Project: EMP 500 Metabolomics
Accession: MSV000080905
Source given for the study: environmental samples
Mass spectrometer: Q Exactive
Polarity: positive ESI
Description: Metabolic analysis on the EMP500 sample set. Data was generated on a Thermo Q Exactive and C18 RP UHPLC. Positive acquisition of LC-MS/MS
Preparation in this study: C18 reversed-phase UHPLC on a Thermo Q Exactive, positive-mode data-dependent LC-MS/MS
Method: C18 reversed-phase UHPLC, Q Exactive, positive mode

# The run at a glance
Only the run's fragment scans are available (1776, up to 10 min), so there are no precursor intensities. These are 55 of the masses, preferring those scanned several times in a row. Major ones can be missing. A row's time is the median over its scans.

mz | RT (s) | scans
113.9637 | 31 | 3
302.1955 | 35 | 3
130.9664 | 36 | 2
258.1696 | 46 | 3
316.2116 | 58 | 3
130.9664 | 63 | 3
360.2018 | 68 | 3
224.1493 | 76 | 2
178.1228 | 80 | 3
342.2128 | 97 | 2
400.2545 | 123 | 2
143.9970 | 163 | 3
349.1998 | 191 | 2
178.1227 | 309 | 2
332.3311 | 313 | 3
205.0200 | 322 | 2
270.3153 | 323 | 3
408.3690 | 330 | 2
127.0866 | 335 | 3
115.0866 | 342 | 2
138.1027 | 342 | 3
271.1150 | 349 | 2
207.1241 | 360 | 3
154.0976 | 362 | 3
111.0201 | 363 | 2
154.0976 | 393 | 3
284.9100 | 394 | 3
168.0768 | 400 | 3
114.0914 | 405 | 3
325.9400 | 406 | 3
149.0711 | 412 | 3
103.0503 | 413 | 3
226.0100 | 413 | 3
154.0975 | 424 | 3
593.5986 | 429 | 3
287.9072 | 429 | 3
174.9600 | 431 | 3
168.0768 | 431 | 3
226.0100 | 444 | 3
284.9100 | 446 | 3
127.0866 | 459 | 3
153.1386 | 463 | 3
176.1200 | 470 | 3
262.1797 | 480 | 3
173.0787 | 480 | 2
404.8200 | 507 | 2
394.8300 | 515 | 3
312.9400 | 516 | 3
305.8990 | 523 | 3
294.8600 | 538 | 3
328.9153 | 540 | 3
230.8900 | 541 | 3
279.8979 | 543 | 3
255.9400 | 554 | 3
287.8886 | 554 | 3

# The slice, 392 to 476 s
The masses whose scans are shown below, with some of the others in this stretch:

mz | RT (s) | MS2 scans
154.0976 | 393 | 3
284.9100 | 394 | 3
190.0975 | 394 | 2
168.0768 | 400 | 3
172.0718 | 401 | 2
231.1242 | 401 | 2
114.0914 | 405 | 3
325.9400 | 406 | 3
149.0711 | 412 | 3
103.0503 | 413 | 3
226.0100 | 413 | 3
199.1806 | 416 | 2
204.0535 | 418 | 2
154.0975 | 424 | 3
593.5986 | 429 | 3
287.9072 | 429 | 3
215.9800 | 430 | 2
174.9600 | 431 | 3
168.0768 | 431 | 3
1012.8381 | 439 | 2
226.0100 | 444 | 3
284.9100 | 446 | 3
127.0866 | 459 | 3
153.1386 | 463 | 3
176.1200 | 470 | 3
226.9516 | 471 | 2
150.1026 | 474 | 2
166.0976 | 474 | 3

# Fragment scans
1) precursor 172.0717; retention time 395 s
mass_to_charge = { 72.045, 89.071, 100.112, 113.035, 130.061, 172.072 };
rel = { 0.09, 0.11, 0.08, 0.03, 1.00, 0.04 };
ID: Likely formula C6H9N3O3 ([M+H]+, ion C6H10N3O3+). Estimated probability 0.91.
Fragment ions:
- 72.045 C3H6NO+
- 89.071 C3H9N2O+
- 130.061 C4H8N3O2+
- 172.072 C6H10N3O3+ (precursor)
Chance of each structure for C6H9N3O3 [M+H]+:
- 1-[2-(nitromethylidene)imidazolidin-1-yl]ethanone, CC(=O)N1CCNC1=C[N+](=O)[O-]: 0.11
- something else: 0.89

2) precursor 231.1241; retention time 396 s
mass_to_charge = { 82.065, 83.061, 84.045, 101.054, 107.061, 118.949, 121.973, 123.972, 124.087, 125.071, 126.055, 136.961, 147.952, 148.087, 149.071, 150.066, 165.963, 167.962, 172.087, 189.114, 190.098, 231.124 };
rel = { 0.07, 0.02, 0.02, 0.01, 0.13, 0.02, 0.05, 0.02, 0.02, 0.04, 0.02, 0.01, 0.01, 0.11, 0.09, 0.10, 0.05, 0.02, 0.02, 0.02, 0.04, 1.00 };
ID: Likely formula C12H14N4O ([M+H]+, ion C12H15N4O+). Estimated probability 0.94.
Fragment ions:
- 82.065 C5H8N+
- 83.061 C4H7N2+
- 84.045 C4H6NO+
- 107.061 C6H7N2+
- 124.087 C6H10N3+
- 125.071 C6H9N2O+
- 148.087 C8H10N3+
- 149.071 C8H9N2O+
- 150.066 C7H8N3O+
- 172.087 C10H10N3+
- 189.114 C10H13N4+
- 190.098 C10H12N3O+
- 231.124 C12H15N4O+ (precursor)
Chance of each structure for C12H14N4O [M+H]+:
- Cc1cc(-n2c(C)nc(C)cc2=O)nc(C)n1 (in silico): 0.06
- Cc1cc(N2N=C(C3CC3)CC2=O)nc(C)n1: 0.04
- something else: 0.90

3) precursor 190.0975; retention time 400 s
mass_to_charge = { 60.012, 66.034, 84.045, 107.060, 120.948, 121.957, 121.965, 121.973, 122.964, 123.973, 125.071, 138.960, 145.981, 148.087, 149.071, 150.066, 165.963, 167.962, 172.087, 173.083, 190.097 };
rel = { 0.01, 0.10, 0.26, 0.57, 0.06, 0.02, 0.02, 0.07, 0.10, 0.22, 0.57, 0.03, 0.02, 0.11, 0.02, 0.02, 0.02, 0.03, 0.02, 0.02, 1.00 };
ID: Likely formula C10H11N3O ([M+H]+, ion C10H12N3O+). Estimated probability 0.92.
Fragment ions:
- 66.034 C4H4N+
- 84.045 C4H6NO+
- 107.060 C6H7N2+
- 125.071 C6H9N2O+
- 148.087 C8H10N3+
- 190.097 C10H12N3O+ (precursor)
Chance of each structure for C10H11N3O [M+H]+:
- Cc1cc(C)n2c(=O)cc(C)nc2n1 (in silico): 0.20
- something else: 0.80

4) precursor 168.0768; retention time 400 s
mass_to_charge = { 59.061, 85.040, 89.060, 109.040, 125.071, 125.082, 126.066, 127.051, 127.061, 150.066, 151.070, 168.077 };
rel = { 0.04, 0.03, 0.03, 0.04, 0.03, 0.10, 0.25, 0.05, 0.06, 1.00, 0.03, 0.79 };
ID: Likely formula C7H9N3O2 ([M+H]+, ion C7H10N3O2+). Estimated probability 0.97.
Fragment ions:
- 109.040 C5H5N2O+
- 126.066 C5H8N3O+
- 127.051 C5H7N2O2+
- 150.066 C7H8N3O+
- 168.077 C7H10N3O2+ (precursor)
Chance of each structure for C7H9N3O2 [M+H]+:
- N-(6-methoxypyrimidin-4-yl)acetamide, COc1cc(NC(C)=O)ncn1: 0.06
- CC(=O)c1c(N)nc(C)[nH]c1=O (in silico): 0.04
- N-(2-methyl-6-oxo-1H-pyrimidin-4-yl)acetamide, CC(=O)Nc1cc(=O)[nH]c(C)n1 (in silico): 0.03
- something else: 0.87

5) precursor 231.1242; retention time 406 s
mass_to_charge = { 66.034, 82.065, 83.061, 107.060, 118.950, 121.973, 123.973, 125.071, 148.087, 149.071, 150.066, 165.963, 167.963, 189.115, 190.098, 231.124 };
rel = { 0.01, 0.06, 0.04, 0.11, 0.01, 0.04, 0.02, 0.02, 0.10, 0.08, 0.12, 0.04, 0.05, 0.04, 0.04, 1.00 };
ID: The ion is C12H15N4O+. Estimated probability 0.97.
Fragment ions:
- 66.034 C4H4N+
- 82.065 C5H8N+
- 83.061 C4H7N2+
- 107.060 C6H7N2+
- 125.071 C6H9N2O+
- 148.087 C8H10N3+
- 149.071 C8H9N2O+
- 150.066 C7H8N3O+
- 190.098 C10H12N3O+
- 231.124 C12H15N4O+ (precursor)

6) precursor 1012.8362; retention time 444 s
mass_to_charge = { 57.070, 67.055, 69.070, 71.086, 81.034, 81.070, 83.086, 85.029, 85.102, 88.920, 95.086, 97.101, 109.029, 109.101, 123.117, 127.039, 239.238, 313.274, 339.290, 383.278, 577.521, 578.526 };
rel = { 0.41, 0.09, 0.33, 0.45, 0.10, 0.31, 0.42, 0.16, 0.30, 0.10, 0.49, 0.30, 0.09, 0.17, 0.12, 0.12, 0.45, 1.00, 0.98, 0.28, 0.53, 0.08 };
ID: Fragments with one fitting formula: 127.039 C6H7O3+, 123.117 C9H15+, 109.101 C8H13+, 109.029 C6H5O2+, 97.101 C7H13+, 95.086 C7H11+, 85.102 C6H13+, 85.029 C4H5O2+, 83.086 C6H11+, 81.070 C6H9+, 81.034 C5H5O+, 71.086 C5H11+, 69.070 C5H9+, 67.055 C5H7+, 57.070 C4H9+. No confident formula. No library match.

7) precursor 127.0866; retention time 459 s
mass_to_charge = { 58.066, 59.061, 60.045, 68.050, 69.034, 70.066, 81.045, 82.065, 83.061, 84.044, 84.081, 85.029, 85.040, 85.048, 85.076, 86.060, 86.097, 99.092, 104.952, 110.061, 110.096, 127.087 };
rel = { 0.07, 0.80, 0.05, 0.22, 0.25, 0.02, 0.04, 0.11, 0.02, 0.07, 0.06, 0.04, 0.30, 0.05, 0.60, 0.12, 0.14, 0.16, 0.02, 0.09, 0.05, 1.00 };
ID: The ion is C6H11N2O+. Estimated probability 1.00.
Fragment ions:
- 58.066 C3H8N+
- 59.061 C2H7N2+
- 60.045 C2H6NO+
- 68.050 C4H6N+
- 69.034 C4H5O+
- 81.045 C4H5N2+
- 82.065 C5H8N+
- 84.044 C4H6NO+
- 84.081 C5H10N+
- 85.040 C3H5N2O+
- 85.076 C4H9N2+
- 86.060 C4H8NO+
- 99.092 C5H11N2+
- 110.061 C6H8NO+
- 127.087 C6H11N2O+ (precursor)

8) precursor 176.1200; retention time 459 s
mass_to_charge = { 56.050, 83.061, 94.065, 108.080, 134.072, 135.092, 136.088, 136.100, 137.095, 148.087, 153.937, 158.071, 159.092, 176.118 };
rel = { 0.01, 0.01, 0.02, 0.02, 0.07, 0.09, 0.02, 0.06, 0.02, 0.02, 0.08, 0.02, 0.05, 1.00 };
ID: The ion is C10H14N3+. Estimated probability 0.90.
Fragment ions:
- 56.050 C3H6N+
- 83.061 C4H7N2+
- 94.065 C6H8N+
- 108.080 C7H10N+
- 134.072 C7H8N3+
- 135.092 C8H11N2+
- 136.088 C7H10N3+
- 136.100 C8H12N2+•
- 148.087 C8H10N3+
- 159.092 C10H11N2+
- 176.118 C10H14N3+ (precursor)

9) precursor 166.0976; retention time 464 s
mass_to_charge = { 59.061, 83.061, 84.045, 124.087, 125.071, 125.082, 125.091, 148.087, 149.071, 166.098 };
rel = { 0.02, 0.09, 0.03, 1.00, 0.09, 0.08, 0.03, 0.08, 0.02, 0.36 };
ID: The ion is C8H12N3O+. Estimated probability 0.99.
Fragment ions:
- 83.061 C4H7N2+
- 124.087 C6H10N3+
- 125.071 C6H9N2O+
- 148.087 C8H10N3+
- 166.098 C8H12N3O+ (precursor)

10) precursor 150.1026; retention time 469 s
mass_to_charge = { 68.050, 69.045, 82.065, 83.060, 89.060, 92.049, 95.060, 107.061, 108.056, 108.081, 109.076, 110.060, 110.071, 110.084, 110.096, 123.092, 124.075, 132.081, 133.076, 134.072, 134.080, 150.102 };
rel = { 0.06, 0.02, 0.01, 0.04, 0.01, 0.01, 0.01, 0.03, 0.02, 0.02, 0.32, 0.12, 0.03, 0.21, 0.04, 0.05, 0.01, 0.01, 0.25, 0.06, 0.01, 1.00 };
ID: The ion is C8H12N3+. Estimated probability 1.00.
Fragment ions:
- 68.050 C4H6N+
- 69.045 C3H5N2+
- 82.065 C5H8N+
- 83.060 C4H7N2+
- 107.061 C6H7N2+
- 108.056 C5H6N3+
- 108.081 C7H10N+
- 109.076 C6H9N2+
- 110.071 C5H8N3+
- 110.096 C7H12N+
- 123.092 C7H11N2+
- 133.076 C8H9N2+
- 134.072 C7H8N3+
- 150.102 C8H12N3+ (precursor)

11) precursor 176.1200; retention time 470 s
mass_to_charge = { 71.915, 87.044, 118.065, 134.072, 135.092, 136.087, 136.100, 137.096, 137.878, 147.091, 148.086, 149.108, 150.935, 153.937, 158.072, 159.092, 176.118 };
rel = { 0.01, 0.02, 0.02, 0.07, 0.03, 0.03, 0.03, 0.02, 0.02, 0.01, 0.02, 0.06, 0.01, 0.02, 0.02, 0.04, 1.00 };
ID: The ion is C10H14N3+. Estimated probability 0.91.
Fragment ions:
- 118.065 C8H8N+
- 134.072 C7H8N3+
- 135.092 C8H11N2+
- 136.087 C7H10N3+
- 136.100 C8H12N2+•
- 137.096 C7H11N3+•
- 148.086 C8H10N3+
- 149.108 C9H13N2+
- 159.092 C10H11N2+
- 176.118 C10H14N3+ (precursor)

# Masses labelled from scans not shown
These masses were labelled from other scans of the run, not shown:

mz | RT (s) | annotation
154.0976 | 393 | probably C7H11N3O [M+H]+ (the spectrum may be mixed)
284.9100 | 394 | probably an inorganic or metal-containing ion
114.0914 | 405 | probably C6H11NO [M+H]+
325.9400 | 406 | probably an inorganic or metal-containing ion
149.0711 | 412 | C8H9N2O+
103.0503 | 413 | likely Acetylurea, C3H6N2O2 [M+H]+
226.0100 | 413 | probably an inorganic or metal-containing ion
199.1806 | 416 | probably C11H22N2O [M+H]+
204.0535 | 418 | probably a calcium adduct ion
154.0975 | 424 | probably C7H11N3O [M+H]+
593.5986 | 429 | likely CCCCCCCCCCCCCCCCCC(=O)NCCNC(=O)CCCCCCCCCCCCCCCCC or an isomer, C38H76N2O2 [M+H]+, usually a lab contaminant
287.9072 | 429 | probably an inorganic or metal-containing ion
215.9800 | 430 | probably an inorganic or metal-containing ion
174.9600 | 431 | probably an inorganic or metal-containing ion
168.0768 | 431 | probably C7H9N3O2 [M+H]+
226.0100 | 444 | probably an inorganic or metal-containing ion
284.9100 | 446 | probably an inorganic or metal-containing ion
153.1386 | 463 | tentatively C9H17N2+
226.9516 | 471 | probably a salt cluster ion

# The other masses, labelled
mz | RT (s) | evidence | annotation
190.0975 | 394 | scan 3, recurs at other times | probably C10H11N3O [M+H]+ (perhaps background, or a peak's tail)
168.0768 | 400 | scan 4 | probably C7H9N3O2 [M+H]+
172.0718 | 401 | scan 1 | probably C6H9N3O3 [M+H]+
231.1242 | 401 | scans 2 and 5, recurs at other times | probably C12H14N4O [M+H]+ (perhaps background, or a peak's tail)
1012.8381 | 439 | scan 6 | unassigned
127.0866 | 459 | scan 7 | C6H11N2O+
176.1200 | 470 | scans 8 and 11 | C10H14N3+
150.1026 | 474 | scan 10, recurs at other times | C8H12N3+ (perhaps background, or a peak's tail)
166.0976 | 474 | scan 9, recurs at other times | C8H12N3O+ (perhaps background, or a peak's tail)